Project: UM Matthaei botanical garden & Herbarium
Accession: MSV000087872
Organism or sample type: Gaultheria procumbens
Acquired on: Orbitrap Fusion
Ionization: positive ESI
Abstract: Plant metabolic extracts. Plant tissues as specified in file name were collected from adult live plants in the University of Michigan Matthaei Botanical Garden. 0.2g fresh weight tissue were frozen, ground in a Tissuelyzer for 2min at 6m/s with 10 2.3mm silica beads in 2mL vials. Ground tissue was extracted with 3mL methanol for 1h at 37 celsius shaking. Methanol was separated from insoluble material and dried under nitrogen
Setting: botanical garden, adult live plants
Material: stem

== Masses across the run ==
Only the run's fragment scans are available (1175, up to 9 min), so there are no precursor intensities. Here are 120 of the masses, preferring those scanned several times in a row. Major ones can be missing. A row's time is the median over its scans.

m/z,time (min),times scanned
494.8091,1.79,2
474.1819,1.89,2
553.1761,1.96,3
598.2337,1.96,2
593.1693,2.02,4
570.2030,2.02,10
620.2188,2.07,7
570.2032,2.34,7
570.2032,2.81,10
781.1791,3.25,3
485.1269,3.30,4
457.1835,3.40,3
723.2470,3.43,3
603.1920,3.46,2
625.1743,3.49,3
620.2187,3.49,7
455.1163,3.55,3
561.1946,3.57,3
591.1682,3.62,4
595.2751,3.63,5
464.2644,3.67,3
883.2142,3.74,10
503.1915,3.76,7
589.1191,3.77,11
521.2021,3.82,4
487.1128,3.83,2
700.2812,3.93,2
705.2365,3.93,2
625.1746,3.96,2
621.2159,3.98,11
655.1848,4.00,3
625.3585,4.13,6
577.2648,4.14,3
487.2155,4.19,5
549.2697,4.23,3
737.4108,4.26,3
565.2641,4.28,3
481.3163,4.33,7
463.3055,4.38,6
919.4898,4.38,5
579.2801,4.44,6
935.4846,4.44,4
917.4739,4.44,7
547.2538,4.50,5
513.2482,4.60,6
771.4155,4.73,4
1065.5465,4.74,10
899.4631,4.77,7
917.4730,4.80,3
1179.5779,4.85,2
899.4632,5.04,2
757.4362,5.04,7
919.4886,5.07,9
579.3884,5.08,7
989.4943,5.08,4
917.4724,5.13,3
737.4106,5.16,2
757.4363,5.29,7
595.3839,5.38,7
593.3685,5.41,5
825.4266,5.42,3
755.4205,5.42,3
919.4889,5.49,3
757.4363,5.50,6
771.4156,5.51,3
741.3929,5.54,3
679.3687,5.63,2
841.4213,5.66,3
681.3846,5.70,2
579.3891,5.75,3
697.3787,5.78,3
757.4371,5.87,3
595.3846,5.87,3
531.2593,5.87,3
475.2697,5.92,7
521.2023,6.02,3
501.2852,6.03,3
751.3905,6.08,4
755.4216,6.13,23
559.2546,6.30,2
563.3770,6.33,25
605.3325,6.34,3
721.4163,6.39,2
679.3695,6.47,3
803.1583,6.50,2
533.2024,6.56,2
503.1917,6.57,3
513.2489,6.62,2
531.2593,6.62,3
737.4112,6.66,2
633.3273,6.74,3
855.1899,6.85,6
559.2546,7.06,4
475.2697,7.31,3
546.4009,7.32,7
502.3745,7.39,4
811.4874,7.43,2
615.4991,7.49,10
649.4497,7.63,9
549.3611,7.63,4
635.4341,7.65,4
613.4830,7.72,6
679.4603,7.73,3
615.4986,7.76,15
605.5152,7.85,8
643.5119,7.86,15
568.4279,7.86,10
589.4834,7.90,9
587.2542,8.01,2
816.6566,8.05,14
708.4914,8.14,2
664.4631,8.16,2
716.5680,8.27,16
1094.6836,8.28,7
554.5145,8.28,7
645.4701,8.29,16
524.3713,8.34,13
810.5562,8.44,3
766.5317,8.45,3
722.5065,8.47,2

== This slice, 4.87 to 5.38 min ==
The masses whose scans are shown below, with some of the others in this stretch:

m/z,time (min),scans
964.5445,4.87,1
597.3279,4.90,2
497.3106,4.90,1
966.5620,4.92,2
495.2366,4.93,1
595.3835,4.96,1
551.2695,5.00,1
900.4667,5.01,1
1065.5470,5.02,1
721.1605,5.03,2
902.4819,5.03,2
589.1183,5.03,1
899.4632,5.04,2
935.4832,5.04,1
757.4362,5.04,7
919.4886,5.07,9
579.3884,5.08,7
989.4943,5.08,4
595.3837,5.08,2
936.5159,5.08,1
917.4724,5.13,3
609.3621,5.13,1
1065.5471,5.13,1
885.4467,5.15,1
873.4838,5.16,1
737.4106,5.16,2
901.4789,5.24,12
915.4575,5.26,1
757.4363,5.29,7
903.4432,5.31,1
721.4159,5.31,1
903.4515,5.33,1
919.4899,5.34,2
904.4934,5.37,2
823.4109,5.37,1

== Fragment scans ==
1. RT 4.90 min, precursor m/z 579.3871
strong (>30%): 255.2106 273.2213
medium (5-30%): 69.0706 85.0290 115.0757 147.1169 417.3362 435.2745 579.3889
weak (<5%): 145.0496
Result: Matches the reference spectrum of Timosaponin a1. Formula C33H54O8, ion [M+H]+, structure CC1CCC2(OC1)OC1CC3C4CCC5CC(OC6OC(CO)C(O)C(O)C6O)CCC5(C)C4CCC3(C)C1C2C. No standard was run, so an isomer is possible. Compound class: Lipids and lipid-like molecules / Steroids and steroid derivatives.
Peak assignments: 69.0706: C5H9+; 85.0290: C4H5O2+; 115.0757: C6H11O2+; 145.0496: C6H9O4+; 147.1169: C11H15+; 255.2106: C19H27+; 273.2213: C19H29O+; 435.2745: C25H39O6+ (C8H16O2 lost); 579.3889: C33H55O8+ (precursor)

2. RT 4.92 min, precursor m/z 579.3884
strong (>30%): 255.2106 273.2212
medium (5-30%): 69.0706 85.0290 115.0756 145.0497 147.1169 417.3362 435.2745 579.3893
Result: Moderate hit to Timosaponin a1, CC1CCC2(OC1)OC1CC3C4CCC5CC(OC6OC(CO)C(O)C(O)C6O)CCC5(C)C4CCC3(C)C1C2C; C33H54O8 as [M+H]+. The formula is firmer than the structure. (Lipids and lipid-like molecules / Steroids and steroid derivatives).
Peak assignments: 69.0706: C5H9+; 85.0290: C4H5O2+; 115.0756: C6H11O2+; 145.0497: C6H9O4+; 147.1169: C11H15+; 255.2106: C19H27+; 273.2212: C19H29O+; 435.2745: C25H39O6+ (C8H16O2 lost); 579.3893: C33H55O8+ (precursor)

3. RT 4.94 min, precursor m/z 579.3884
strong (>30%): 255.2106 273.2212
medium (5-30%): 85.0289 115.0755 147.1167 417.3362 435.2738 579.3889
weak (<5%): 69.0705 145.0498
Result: C33H54O8, seen as [M+H]+. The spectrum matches Timosaponin a1, CC1CCC2(OC1)OC1CC3C4CCC5CC(OC6OC(CO)C(O)C(O)C6O)CCC5(C)C4CCC3(C)C1C2C (MSI level 2). Regioisomers cannot be ruled out by MS2. (Lipids and lipid-like molecules / Steroids and steroid derivatives).
Peak assignments: 69.0705: C5H9+; 85.0289: C4H5O2+; 115.0755: C6H11O2+; 145.0498: C6H9O4+; 147.1167: C11H15+; 255.2106: C19H27+; 273.2212: C19H29O+; 435.2738: C25H39O6+ (C8H16O2 lost); 579.3889: C33H55O8+ (precursor)

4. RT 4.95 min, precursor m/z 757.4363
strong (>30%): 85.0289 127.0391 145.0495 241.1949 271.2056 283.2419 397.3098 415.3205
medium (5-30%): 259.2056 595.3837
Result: Ion C39H65O14+, likely [M+H]+ of C39H64O14; structure open. Likely class: Steroids and steroid derivatives.
Peak assignments: 85.0289: C4H5O2+; 127.0391: C6H7O3+; 145.0495: C6H9O4+; 241.1949: C18H25+; 259.2056: C18H27O+; 271.2056: C19H27O+; 283.2419: C21H31+; 397.3098: C27H41O2+; 415.3205: C27H43O3+; 595.3837: C33H55O9+ (C6H10O5 lost)

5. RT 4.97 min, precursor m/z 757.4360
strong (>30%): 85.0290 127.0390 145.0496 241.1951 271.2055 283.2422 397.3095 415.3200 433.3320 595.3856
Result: Ion C39H65O14+, likely [M+H]+ of C39H64O14; structure open. Likely class: Steroids and steroid derivatives.
Peak assignments: 85.0290: C4H5O2+; 127.0390: C6H7O3+; 145.0496: C6H9O4+; 241.1951: C18H25+; 271.2055: C19H27O+; 283.2422: C21H31+; 397.3095: C27H41O2+; 415.3200: C27H43O3+; 433.3320: C27H45O4+; 595.3856: C33H55O9+ (C6H10O5 lost)

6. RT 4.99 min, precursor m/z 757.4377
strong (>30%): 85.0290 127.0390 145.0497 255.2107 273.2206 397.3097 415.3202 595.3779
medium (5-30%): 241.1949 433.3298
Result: Ion C39H65O14+, likely [M+H]+ of C39H64O14; structure open. Likely class: Steroids and steroid derivatives.
Peak assignments: 85.0290: C4H5O2+; 127.0390: C6H7O3+; 145.0497: C6H9O4+; 241.1949: C18H25+; 255.2107: C19H27+; 273.2206: C19H29O+; 397.3097: C27H41O2+; 415.3202: C27H43O3+; 433.3298: C27H45O4+

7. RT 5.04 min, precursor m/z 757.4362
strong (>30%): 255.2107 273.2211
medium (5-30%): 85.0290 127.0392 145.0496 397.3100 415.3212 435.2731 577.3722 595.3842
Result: Ion C39H65O14+, likely [M+H]+ of C39H64O14; structure open. Likely class: Steroids and steroid derivatives.
Peak assignments: 85.0290: C4H5O2+; 127.0392: C6H7O3+; 145.0496: C6H9O4+; 255.2107: C19H27+; 273.2211: C19H29O+; 397.3100: C27H41O2+; 415.3212: C27H43O3+; 435.2731: C25H39O6+; 577.3722: C33H53O8+ (C6H12O6 lost); 595.3842: C33H55O9+ (C6H10O5 lost)

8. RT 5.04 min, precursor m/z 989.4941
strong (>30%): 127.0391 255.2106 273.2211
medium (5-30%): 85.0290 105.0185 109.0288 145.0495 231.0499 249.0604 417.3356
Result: Composition C48H77O21+; not identified further.
Peak assignments: 85.0290: C4H5O2+; 105.0185: C3H5O4+; 109.0288: C6H5O2+; 127.0391: C6H7O3+; 145.0495: C6H9O4+; 231.0499: C9H11O7+; 249.0604: C9H13O8+; 255.2106: C19H27+; 273.2211: C19H29O+; 417.3356: C27H45O3+

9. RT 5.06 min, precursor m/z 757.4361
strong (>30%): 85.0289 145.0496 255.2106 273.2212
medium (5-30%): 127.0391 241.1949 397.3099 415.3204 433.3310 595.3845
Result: Ion C39H65O14+, likely [M+H]+ of C39H64O14; structure open. Likely class: Steroids and steroid derivatives.
Peak assignments: 85.0289: C4H5O2+; 127.0391: C6H7O3+; 145.0496: C6H9O4+; 241.1949: C18H25+; 255.2106: C19H27+; 273.2212: C19H29O+; 397.3099: C27H41O2+; 415.3204: C27H43O3+; 433.3310: C27H45O4+; 595.3845: C33H55O9+ (C6H10O5 lost)

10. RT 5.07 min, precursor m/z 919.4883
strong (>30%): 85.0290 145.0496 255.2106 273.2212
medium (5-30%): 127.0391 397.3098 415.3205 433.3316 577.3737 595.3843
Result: Ion C45H75O19+, likely [M+H]+ of C45H74O19; structure open. Likely class: Steroids and steroid derivatives.
Peak assignments: 85.0290: C4H5O2+; 127.0391: C6H7O3+; 145.0496: C6H9O4+; 255.2106: C19H27+; 273.2212: C19H29O+; 397.3098: C27H41O2+; 415.3205: C27H43O3+; 433.3316: C27H45O4+; 577.3737: C33H53O8+; 595.3843: C33H55O9+

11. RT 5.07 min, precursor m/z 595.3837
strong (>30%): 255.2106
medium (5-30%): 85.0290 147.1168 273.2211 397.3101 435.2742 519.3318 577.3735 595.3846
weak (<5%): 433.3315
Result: Ion C33H55O9+, likely [M+H]+ of C33H54O9; structure open. Likely class: Steroids and steroid derivatives.
Peak assignments: 85.0290: C4H5O2+; 147.1168: C11H15+; 255.2106: C19H27+; 273.2211: C19H29O+; 397.3101: C27H41O2+ (C6H14O7 lost); 433.3315: C27H45O4+ (C6H10O5 lost); 435.2742: C25H39O6+ (C8H16O3 lost); 519.3318: C30H47O7+ (C3H8O2 lost); 577.3735: C33H53O8+ (H2O lost); 595.3846: C33H55O9+ (precursor)

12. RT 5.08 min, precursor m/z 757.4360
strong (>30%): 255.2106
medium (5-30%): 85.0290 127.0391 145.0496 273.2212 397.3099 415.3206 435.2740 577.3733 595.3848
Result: Ion C39H65O14+, likely [M+H]+ of C39H64O14; structure open. Likely class: Steroids and steroid derivatives.
Peak assignments: 85.0290: C4H5O2+; 127.0391: C6H7O3+; 145.0496: C6H9O4+; 255.2106: C19H27+; 273.2212: C19H29O+; 397.3099: C27H41O2+; 415.3206: C27H43O3+; 435.2740: C25H39O6+; 577.3733: C33H53O8+ (C6H12O6 lost); 595.3848: C33H55O9+ (C6H10O5 lost)

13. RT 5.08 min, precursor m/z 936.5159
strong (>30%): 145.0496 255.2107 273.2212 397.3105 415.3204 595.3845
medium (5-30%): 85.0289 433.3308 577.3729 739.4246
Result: Comes out with scan 10, and the two masses fit one molecule, C45H74O19, as [M+H]+ there and [M+NH4]+ here. Tentatively C=C(CCC1(O)OC2CC3C4CCC5CC(OC6OC(CO)C(O)C(O)C6OC6OC(CO)C(O)C(O)C6O)CCC5(C)C4CCC3(C)C2C1C)COC1OC(CO)C(O)C(O)C1O or a related isomer (C45H74O19, [M+NH4]+). Likely class: Steroids and steroid derivatives.
Peak assignments: 85.0289: C4H5O2+; 145.0496: C6H9O4+; 255.2107: C19H27+; 273.2212: C19H29O+; 397.3105: C27H41O2+; 415.3204: C27H43O3+; 433.3308: C27H45O4+; 577.3729: C33H53O8+; 595.3845: C33H55O9+; 739.4246: C39H63O13+ (C6H15NO6 lost)

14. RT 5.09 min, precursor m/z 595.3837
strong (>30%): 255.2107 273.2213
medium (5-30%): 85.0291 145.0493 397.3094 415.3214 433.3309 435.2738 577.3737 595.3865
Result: Composition C33H55O9+; not identified further. Likely class: Steroids and steroid derivatives.
Peak assignments: 85.0291: C4H5O2+; 145.0493: C6H9O4+; 255.2107: C19H27+; 273.2213: C19H29O+; 397.3094: C27H41O2+ (C6H14O7 lost); 415.3214: C27H43O3+ (C6H12O6 lost); 433.3309: C27H45O4+ (C6H10O5 lost); 435.2738: C25H39O6+ (C8H16O3 lost); 577.3737: C33H53O8+ (H2O lost); 595.3865: C33H55O9+ (precursor)

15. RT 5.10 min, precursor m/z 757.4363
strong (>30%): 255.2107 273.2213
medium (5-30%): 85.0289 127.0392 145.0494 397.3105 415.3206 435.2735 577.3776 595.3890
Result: Ion C39H65O14+, likely [M+H]+ of C39H64O14; structure open. Likely class: Steroids and steroid derivatives.
Peak assignments: 85.0289: C4H5O2+; 127.0392: C6H7O3+; 145.0494: C6H9O4+; 255.2107: C19H27+; 273.2213: C19H29O+; 397.3105: C27H41O2+; 415.3206: C27H43O3+; 435.2735: C25H39O6+

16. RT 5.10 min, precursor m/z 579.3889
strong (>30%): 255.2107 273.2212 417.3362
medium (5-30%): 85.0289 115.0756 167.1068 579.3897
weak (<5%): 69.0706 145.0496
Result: Tentative: Timosaponin a1 (C33H54O8, [M+H]+), CC1CCC2(OC1)OC1CC3C4CCC5CC(OC6OC(CO)C(O)C(O)C6O)CCC5(C)C4CCC3(C)C1C2C, or a close isomer. Compound class: Lipids and lipid-like molecules / Steroids and steroid derivatives.
Peak assignments: 69.0706: C5H9+; 85.0289: C4H5O2+; 115.0756: C6H11O2+; 145.0496: C6H9O4+; 255.2107: C19H27+; 273.2212: C19H29O+; 579.3897: C33H55O8+ (precursor)

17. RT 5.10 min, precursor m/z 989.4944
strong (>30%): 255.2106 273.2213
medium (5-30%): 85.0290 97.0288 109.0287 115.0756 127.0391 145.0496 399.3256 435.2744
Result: Composition C48H77O21+; not identified further.
Peak assignments: 85.0290: C4H5O2+; 97.0288: C5H5O2+; 109.0287: C6H5O2+; 115.0756: C6H11O2+; 127.0391: C6H7O3+; 145.0496: C6H9O4+; 255.2106: C19H27+; 273.2213: C19H29O+; 399.3256: C27H43O2+; 435.2744: C25H39O6+

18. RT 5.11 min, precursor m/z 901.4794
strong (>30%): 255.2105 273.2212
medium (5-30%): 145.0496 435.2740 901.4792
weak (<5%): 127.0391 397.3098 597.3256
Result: Composition C45H73O18+; not identified further. Likely class: Steroids and steroid derivatives.
Peak assignments: 127.0391: C6H7O3+; 145.0496: C6H9O4+; 255.2105: C19H27+; 273.2212: C19H29O+; 397.3098: C27H41O2+; 435.2740: C25H39O6+; 597.3256: C31H49O11+; 901.4792: C45H73O18+ (precursor)
Ranked candidates: C=C(CCC1=C(C)C2C(CC3C4CCC5CC(OC6OC(CO)C(O)C(O)C6OC6OC(CO)C(O)C(O)C6O)CCC5(C)C4CCC32C)O1)COC1OC(CO)C(O)C(O)C1O as [M+H]+, p=8%; C=C(CCC1(O)OC2CC3C4CCC5CC(OC6OC(CO)C(OC7OC(CO)C(O)C(O)C7O)C(O)C6O)CCC5(C)C4CCC3(C)C2C1C)COC1OC(CO)C(O)C(O)C1O as [M+H-H2O]+, p=4%; not listed, p=88%

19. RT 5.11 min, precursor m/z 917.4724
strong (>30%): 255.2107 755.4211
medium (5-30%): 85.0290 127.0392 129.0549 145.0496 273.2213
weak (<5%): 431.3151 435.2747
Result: Composition C45H73O19+; not identified further. Likely class: Steroids and steroid derivatives.
Peak assignments: 85.0290: C4H5O2+; 127.0392: C6H7O3+; 129.0549: C6H9O3+; 145.0496: C6H9O4+; 255.2107: C19H27+; 273.2213: C19H29O+; 431.3151: C27H43O4+; 435.2747: C25H39O6+; 755.4211: C39H63O14+ (C6H10O5 lost)

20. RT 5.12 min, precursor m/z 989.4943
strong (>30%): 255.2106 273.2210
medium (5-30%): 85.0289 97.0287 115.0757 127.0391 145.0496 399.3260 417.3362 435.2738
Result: Composition C48H77O21+; not identified further.
Peak assignments: 85.0289: C4H5O2+; 97.0287: C5H5O2+; 115.0757: C6H11O2+; 127.0391: C6H7O3+; 145.0496: C6H9O4+; 255.2106: C19H27+; 273.2210: C19H29O+; 399.3260: C27H43O2+; 417.3362: C27H45O3+; 435.2738: C25H39O6+

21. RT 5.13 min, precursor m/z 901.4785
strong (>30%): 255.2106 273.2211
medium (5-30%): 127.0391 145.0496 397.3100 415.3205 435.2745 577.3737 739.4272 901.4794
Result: Composition C45H73O18+; not identified further. Likely class: Steroids and steroid derivatives.
Peak assignments: 127.0391: C6H7O3+; 145.0496: C6H9O4+; 255.2106: C19H27+; 273.2211: C19H29O+; 397.3100: C27H41O2+; 415.3205: C27H43O3+; 435.2745: C25H39O6+; 577.3737: C33H53O8+; 739.4272: C39H63O13+ (C6H10O5 lost); 901.4794: C45H73O18+ (precursor)
Ranked candidates: C=C(CCC1=C(C)C2C(CC3C4CCC5CC(OC6OC(CO)C(O)C(O)C6OC6OC(CO)C(O)C(O)C6O)CCC5(C)C4CCC32C)O1)COC1OC(CO)C(O)C(O)C1O as [M+H]+, p=8%; C=C(CCC1(O)OC2CC3C4CCC5CC(OC6OC(CO)C(OC7OC(CO)C(O)C(O)C7O)C(O)C6O)CCC5(C)C4CCC3(C)C2C1C)COC1OC(CO)C(O)C(O)C1O as [M+H-H2O]+, p=4%; not listed, p=88%

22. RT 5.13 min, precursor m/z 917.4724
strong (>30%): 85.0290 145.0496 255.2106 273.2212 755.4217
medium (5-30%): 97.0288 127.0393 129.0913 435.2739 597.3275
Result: Composition C45H73O19+; not identified further. Likely class: Steroids and steroid derivatives.
Peak assignments: 85.0290: C4H5O2+; 97.0288: C5H5O2+; 127.0393: C6H7O3+; 129.0913: C7H13O2+; 145.0496: C6H9O4+; 255.2106: C19H27+; 273.2212: C19H29O+; 435.2739: C25H39O6+; 597.3275: C31H49O11+; 755.4217: C39H63O14+ (C6H10O5 lost)

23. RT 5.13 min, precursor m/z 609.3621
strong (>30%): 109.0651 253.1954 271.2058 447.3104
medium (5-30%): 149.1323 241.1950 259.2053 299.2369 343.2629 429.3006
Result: Ion C33H53O10+, likely [M+H]+ of C33H52O10; structure open.
Peak assignments: 109.0651: C7H9O+; 149.1323: C11H17+; 241.1950: C18H25+; 253.1954: C19H25+; 259.2053: C18H27O+; 271.2058: C19H27O+; 299.2369: C21H31O+; 343.2629: C23H35O2+; 429.3006: C27H41O4+ (C6H12O6 lost); 447.3104: C27H43O5+ (C6H10O5 lost)

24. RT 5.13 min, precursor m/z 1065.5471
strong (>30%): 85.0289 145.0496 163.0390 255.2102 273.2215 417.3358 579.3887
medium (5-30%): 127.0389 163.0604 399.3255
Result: Composition C51H85O23+; not identified further. Likely class: Steroids and steroid derivatives.
Peak assignments: 85.0289: C4H5O2+; 127.0389: C6H7O3+; 145.0496: C6H9O4+; 163.0390: C9H7O3+; 163.0604: C6H11O5+; 255.2102: C19H27+; 273.2215: C19H29O+; 399.3255: C27H43O2+; 417.3358: C27H45O3+

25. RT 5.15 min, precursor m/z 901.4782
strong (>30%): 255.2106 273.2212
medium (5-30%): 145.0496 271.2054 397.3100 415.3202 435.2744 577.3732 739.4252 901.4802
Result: Composition C45H73O18+; not identified further. Likely class: Steroids and steroid derivatives.
Peak assignments: 145.0496: C6H9O4+; 255.2106: C19H27+; 271.2054: C19H27O+; 273.2212: C19H29O+; 397.3100: C27H41O2+; 415.3202: C27H43O3+; 435.2744: C25H39O6+; 577.3732: C33H53O8+; 739.4252: C39H63O13+ (C6H10O5 lost); 901.4802: C45H73O18+ (precursor)
Ranked candidates: C=C(CCC1=C(C)C2C(CC3C4CCC5CC(OC6OC(CO)C(O)C(O)C6OC6OC(CO)C(O)C(O)C6O)CCC5(C)C4CCC32C)O1)COC1OC(CO)C(O)C(O)C1O as [M+H]+, p=8%; C=C(CCC1(O)OC2CC3C4CCC5CC(OC6OC(CO)C(OC7OC(CO)C(O)C(O)C7O)C(O)C6O)CCC5(C)C4CCC3(C)C2C1C)COC1OC(CO)C(O)C(O)C1O as [M+H-H2O]+, p=4%; not listed, p=88%

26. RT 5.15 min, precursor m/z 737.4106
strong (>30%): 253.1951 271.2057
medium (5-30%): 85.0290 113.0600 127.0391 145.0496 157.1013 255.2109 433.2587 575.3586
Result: Ion C39H61O13+, likely [M+H]+ of C39H60O13; structure open. Likely class: Steroids and steroid derivatives.
Peak assignments: 85.0290: C4H5O2+; 113.0600: C6H9O2+; 127.0391: C6H7O3+; 145.0496: C6H9O4+; 157.1013: C12H13+; 253.1951: C19H25+; 255.2109: C19H27+; 271.2057: C19H27O+; 433.2587: C25H37O6+; 575.3586: C33H51O8+ (C6H10O5 lost)

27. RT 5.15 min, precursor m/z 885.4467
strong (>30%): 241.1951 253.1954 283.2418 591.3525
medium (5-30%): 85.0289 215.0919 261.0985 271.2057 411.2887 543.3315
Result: Tentative composition C44H69O18+. Likely class: Steroids and steroid derivatives.
Peak assignments: 85.0289: C4H5O2+; 215.0919: C10H15O5+; 241.1951: C18H25+; 253.1954: C19H25+; 271.2057: C19H27O+; 283.2418: C21H31+; 411.2887: C27H39O3+; 543.3315: C32H47O7+; 591.3525: C33H51O9+

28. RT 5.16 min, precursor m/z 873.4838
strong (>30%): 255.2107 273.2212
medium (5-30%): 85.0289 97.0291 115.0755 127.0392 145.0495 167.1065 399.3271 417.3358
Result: Tentatively CC1CCC2(OC1)OC1CC3C4CCC5CC(OC6OC(COC7OCC(O)C(O)C7O)C(OC7OC(CO)C(O)C(O)C7O)C(O)C6O)CCC5(C)C4CCC3(C)C1C2C or a related isomer (C44H72O17, [M+H]+). Likely class: Steroids and steroid derivatives.
Peak assignments: 85.0289: C4H5O2+; 97.0291: C5H5O2+; 115.0755: C6H11O2+; 127.0392: C6H7O3+; 145.0495: C6H9O4+; 167.1065: C10H15O2+; 255.2107: C19H27+; 273.2212: C19H29O+; 399.3271: C27H43O2+; 417.3358: C27H45O3+

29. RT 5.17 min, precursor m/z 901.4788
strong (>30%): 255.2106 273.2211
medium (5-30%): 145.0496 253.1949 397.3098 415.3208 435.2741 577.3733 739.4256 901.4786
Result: Composition C45H73O18+; not identified further. Likely class: Steroids and steroid derivatives.
Peak assignments: 145.0496: C6H9O4+; 253.1949: C19H25+; 255.2106: C19H27+; 273.2211: C19H29O+; 397.3098: C27H41O2+; 415.3208: C27H43O3+; 435.2741: C25H39O6+; 577.3733: C33H53O8+; 739.4256: C39H63O13+ (C6H10O5 lost); 901.4786: C45H73O18+ (precursor)
Ranked candidates: C=C(CCC1=C(C)C2C(CC3C4CCC5CC(OC6OC(CO)C(O)C(O)C6OC6OC(CO)C(O)C(O)C6O)CCC5(C)C4CCC32C)O1)COC1OC(CO)C(O)C(O)C1O as [M+H]+, p=8%; C=C(CCC1(O)OC2CC3C4CCC5CC(OC6OC(CO)C(OC7OC(CO)C(O)C(O)C7O)C(O)C6O)CCC5(C)C4CCC3(C)C2C1C)COC1OC(CO)C(O)C(O)C1O as [M+H-H2O]+, p=4%; not listed, p=88%

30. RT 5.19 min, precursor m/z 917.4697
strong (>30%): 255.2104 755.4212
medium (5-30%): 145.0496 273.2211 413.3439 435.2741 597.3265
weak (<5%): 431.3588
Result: Composition C45H73O19+; not identified further. Likely class: Steroids and steroid derivatives.
Peak assignments: 145.0496: C6H9O4+; 255.2104: C19H27+; 273.2211: C19H29O+; 435.2741: C25H39O6+; 597.3265: C31H49O11+; 755.4212: C39H63O14+ (C6H10O5 lost)

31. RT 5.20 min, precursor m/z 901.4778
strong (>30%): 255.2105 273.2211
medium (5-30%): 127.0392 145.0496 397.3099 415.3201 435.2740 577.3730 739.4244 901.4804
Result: Composition C45H73O18+; not identified further. Likely class: Steroids and steroid derivatives.
Peak assignments: 127.0392: C6H7O3+; 145.0496: C6H9O4+; 255.2105: C19H27+; 273.2211: C19H29O+; 397.3099: C27H41O2+; 415.3201: C27H43O3+; 435.2740: C25H39O6+; 577.3730: C33H53O8+; 739.4244: C39H63O13+ (C6H10O5 lost); 901.4804: C45H73O18+ (precursor)
Ranked candidates: C=C(CCC1=C(C)C2C(CC3C4CCC5CC(OC6OC(CO)C(O)C(O)C6OC6OC(CO)C(O)C(O)C6O)CCC5(C)C4CCC32C)O1)COC1OC(CO)C(O)C(O)C1O as [M+H]+, p=8%; C=C(CCC1(O)OC2CC3C4CCC5CC(OC6OC(CO)C(OC7OC(CO)C(O)C(O)C7O)C(O)C6O)CCC5(C)C4CCC3(C)C2C1C)COC1OC(CO)C(O)C(O)C1O as [M+H-H2O]+, p=4%; not listed, p=88%

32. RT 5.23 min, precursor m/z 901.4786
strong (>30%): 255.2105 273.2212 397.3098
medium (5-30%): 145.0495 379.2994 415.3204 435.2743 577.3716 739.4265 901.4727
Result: Composition C45H73O18+; not identified further. Likely class: Steroids and steroid derivatives.
Peak assignments: 145.0495: C6H9O4+; 255.2105: C19H27+; 273.2212: C19H29O+; 379.2994: C27H39O+; 397.3098: C27H41O2+; 415.3204: C27H43O3+; 435.2743: C25H39O6+; 577.3716: C33H53O8+; 739.4265: C39H63O13+ (C6H10O5 lost); 901.4727: C45H73O18+ (precursor)
Ranked candidates: C=C(CCC1=C(C)C2C(CC3C4CCC5CC(OC6OC(CO)C(O)C(O)C6OC6OC(CO)C(O)C(O)C6O)CCC5(C)C4CCC32C)O1)COC1OC(CO)C(O)C(O)C1O as [M+H]+, p=8%; C=C(CCC1(O)OC2CC3C4CCC5CC(OC6OC(CO)C(OC7OC(CO)C(O)C(O)C7O)C(O)C6O)CCC5(C)C4CCC3(C)C2C1C)COC1OC(CO)C(O)C(O)C1O as [M+H-H2O]+, p=4%; not listed, p=88%

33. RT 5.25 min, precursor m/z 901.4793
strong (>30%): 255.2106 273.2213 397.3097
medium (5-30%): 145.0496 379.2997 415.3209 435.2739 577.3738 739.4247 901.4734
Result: Composition C45H73O18+; not identified further. Likely class: Steroids and steroid derivatives.
Peak assignments: 145.0496: C6H9O4+; 255.2106: C19H27+; 273.2213: C19H29O+; 379.2997: C27H39O+; 397.3097: C27H41O2+; 415.3209: C27H43O3+; 435.2739: C25H39O6+; 577.3738: C33H53O8+; 739.4247: C39H63O13+ (C6H10O5 lost); 901.4734: C45H73O18+ (precursor)
Ranked candidates: C=C(CCC1=C(C)C2C(CC3C4CCC5CC(OC6OC(CO)C(O)C(O)C6OC6OC(CO)C(O)C(O)C6O)CCC5(C)C4CCC32C)O1)COC1OC(CO)C(O)C(O)C1O as [M+H]+, p=8%; C=C(CCC1(O)OC2CC3C4CCC5CC(OC6OC(CO)C(OC7OC(CO)C(O)C(O)C7O)C(O)C6O)CCC5(C)C4CCC3(C)C2C1C)COC1OC(CO)C(O)C(O)C1O as [M+H-H2O]+, p=4%; not listed, p=88%

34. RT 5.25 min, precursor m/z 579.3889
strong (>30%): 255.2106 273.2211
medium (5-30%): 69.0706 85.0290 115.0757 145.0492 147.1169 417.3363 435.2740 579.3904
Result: Formula C33H54O8, ion [M+H]+. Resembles Timosaponin a1 (CC1CCC2(OC1)OC1CC3C4CCC5CC(OC6OC(CO)C(O)C(O)C6O)CCC5(C)C4CCC3(C)C1C2C) but not peak for peak; possibly an isomer. Class: Steroids and steroid derivatives.
Peak assignments: 69.0706: C5H9+; 85.0290: C4H5O2+; 115.0757: C6H11O2+; 145.0492: C6H9O4+; 147.1169: C11H15+; 255.2106: C19H27+; 273.2211: C19H29O+; 435.2740: C25H39O6+ (C8H16O2 lost); 579.3904: C33H55O8+ (precursor)

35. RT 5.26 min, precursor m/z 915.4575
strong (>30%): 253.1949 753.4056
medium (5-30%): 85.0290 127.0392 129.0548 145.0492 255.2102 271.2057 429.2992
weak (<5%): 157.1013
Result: Composition C45H71O19+; not identified further. Likely class: Steroids and steroid derivatives.
Peak assignments: 85.0290: C4H5O2+; 127.0392: C6H7O3+; 129.0548: C6H9O3+; 145.0492: C6H9O4+; 157.1013: C12H13+; 253.1949: C19H25+; 255.2102: C19H27+; 271.2057: C19H27O+; 429.2992: C27H41O4+; 753.4056: C39H61O14+ (C6H10O5 lost)

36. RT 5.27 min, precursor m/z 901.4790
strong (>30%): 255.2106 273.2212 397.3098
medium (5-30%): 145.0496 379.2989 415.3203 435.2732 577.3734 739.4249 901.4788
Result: Composition C45H73O18+; not identified further. Likely class: Steroids and steroid derivatives.
Peak assignments: 145.0496: C6H9O4+; 255.2106: C19H27+; 273.2212: C19H29O+; 379.2989: C27H39O+; 397.3098: C27H41O2+; 415.3203: C27H43O3+; 435.2732: C25H39O6+; 577.3734: C33H53O8+; 739.4249: C39H63O13+ (C6H10O5 lost); 901.4788: C45H73O18+ (precursor)
Ranked candidates: C=C(CCC1=C(C)C2C(CC3C4CCC5CC(OC6OC(CO)C(O)C(O)C6OC6OC(CO)C(O)C(O)C6O)CCC5(C)C4CCC32C)O1)COC1OC(CO)C(O)C(O)C1O as [M+H]+, p=8%; C=C(CCC1(O)OC2CC3C4CCC5CC(OC6OC(CO)C(OC7OC(CO)C(O)C(O)C7O)C(O)C6O)CCC5(C)C4CCC3(C)C2C1C)COC1OC(CO)C(O)C(O)C1O as [M+H-H2O]+, p=4%; not listed, p=88%

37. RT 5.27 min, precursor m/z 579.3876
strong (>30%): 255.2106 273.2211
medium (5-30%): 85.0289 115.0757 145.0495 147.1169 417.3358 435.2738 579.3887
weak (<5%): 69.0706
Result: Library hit: Timosaponin a1; C33H54O8; [M+H]+; C1CC2(C)C(CC3OC4(CCC(C)CO4)C(C)C32)C2CCC3CC(OC4OC(CO)C(O)C(O)C4O)CCC3(C)C12. Isomers are not excluded. (Steroids and steroid derivatives).
Peak assignments: 69.0706: C5H9+; 85.0289: C4H5O2+; 115.0757: C6H11O2+; 145.0495: C6H9O4+; 147.1169: C11H15+; 255.2106: C19H27+; 273.2211: C19H29O+; 435.2738: C25H39O6+ (C8H16O2 lost); 579.3887: C33H55O8+ (precursor)

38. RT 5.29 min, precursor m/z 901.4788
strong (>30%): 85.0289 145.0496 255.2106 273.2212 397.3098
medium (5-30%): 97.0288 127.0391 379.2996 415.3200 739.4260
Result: Tentatively C=C(CCC1(O)OC2CC3C4CCC5CC(OC6OC(CO)C(O)C(O)C6OC6OC(CO)C(O)C(O)C6O)CCC5(C)C4CCC3(C)C2C1C)COC1OC(CO)C(O)C(O)C1O or a related isomer (C45H74O19, [M+H-H2O]+). Likely class: Steroids and steroid derivatives.
Peak assignments: 85.0289: C4H5O2+; 97.0288: C5H5O2+; 127.0391: C6H7O3+; 145.0496: C6H9O4+; 255.2106: C19H27+; 273.2212: C19H29O+; 379.2996: C27H39O+; 397.3098: C27H41O2+; 415.3200: C27H43O3+; 739.4260: C39H63O13+ (C6H10O5 lost)

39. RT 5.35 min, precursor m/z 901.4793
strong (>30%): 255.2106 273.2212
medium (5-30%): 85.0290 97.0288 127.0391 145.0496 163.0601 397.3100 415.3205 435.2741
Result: Tentatively C=C(CCC1(O)OC2CC3C4CCC5CC(OC6OC(CO)C(O)C(O)C6OC6OC(CO)C(O)C(O)C6O)CCC5(C)C4CCC3(C)C2C1C)COC1OC(CO)C(O)C(O)C1O or a related isomer (C45H74O19, [M+H-H2O]+). Likely class: Steroids and steroid derivatives.
Peak assignments: 85.0290: C4H5O2+; 97.0288: C5H5O2+; 127.0391: C6H7O3+; 145.0496: C6H9O4+; 163.0601: C6H11O5+; 255.2106: C19H27+; 273.2212: C19H29O+; 397.3100: C27H41O2+; 415.3205: C27H43O3+; 435.2741: C25H39O6+

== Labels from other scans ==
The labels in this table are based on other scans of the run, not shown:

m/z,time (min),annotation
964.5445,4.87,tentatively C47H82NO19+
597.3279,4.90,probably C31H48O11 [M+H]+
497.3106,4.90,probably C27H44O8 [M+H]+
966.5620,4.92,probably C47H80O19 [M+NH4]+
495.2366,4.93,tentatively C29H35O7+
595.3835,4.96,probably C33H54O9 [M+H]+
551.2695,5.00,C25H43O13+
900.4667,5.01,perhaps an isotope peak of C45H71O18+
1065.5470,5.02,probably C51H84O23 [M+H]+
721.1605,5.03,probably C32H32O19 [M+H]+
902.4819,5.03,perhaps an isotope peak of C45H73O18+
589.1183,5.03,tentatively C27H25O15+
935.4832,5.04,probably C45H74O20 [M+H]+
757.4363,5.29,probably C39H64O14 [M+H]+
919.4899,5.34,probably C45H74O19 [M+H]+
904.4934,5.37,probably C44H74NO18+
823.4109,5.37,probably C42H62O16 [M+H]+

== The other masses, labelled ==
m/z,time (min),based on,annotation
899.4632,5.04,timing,probably [M+H-2H2O]+ of the molecule that gives 935.4832 (C45H74O20)
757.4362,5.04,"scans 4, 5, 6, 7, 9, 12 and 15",probably C39H64O14 [M+H]+
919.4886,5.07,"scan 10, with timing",probably [M+H]+ of the molecule that gives 936.5159 (C45H74O19)
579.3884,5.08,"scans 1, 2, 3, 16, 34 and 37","putatively Timosaponin a1 or an isomer, C33H54O8 [M+H]+"
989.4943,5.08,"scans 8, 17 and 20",C48H77O21+
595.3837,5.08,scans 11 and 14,probably C33H54O9 [M+H]+
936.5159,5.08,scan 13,"tentatively C=C(CCC1(O)OC2CC3C4CCC5CC(OC6OC(CO)C(O)C(O)C6OC6OC(CO)C(O)C(O)C6O)CCC5(C)C4CCC3(C)C2C1C)COC1OC(CO)C(O)C(O)C1O or an isomer, C45H74O19 [M+NH4]+"
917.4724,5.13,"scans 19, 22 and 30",C45H73O19+
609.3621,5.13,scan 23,probably C33H52O10 [M+H]+
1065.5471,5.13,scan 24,C51H85O23+
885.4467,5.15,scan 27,tentatively C44H69O18+
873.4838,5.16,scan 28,"tentatively CC1CCC2(OC1)OC1CC3C4CCC5CC(OC6OC(COC7OCC(O)C(O)C7O)C(OC7OC(CO)C(O)C(O)C7O)C(O)C6O)CCC5(C)C4CCC3(C)C1C2C or an isomer, C44H72O17 [M+H]+"
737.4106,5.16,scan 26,probably C39H60O13 [M+H]+
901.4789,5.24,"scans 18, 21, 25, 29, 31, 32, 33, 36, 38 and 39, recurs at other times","tentatively C=C(CCC1(O)OC2CC3C4CCC5CC(OC6OC(CO)C(O)C(O)C6OC6OC(CO)C(O)C(O)C6O)CCC5(C)C4CCC3(C)C2C1C)COC1OC(CO)C(O)C(O)C1O or an isomer, C45H74O19 [M+H-H2O]+ (perhaps background, or a peak's tail)"
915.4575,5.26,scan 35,C45H71O19+
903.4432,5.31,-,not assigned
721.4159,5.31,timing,probably [M+H-2H2O]+ of the molecule that gives 757.4363 (C39H64O14)
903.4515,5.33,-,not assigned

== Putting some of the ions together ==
- At 5.04 min, 2 masses probably come from one molecule, C45H74O20: 935.4832 [M+H]+ and 899.4632 [M+H-2H2O]+.
- At 5.08 min, 2 masses probably come from one molecule, tentatively C=C(CCC1(O)OC2CC3C4CCC5CC(OC6OC(CO)C(O)C(O)C6OC6OC(CO)C(O)C(O)C6O)CCC5(C)C4CCC3(C)C2C1C)COC1OC(CO)C(O)C(O)C1O or an isomer (C45H74O19): 936.5159 [M+NH4]+ and 919.4886 [M+H]+.
- At 5.29 min, 2 masses probably come from one molecule, C39H64O14: 757.4363 [M+H]+ and 721.4159 [M+H-2H2O]+.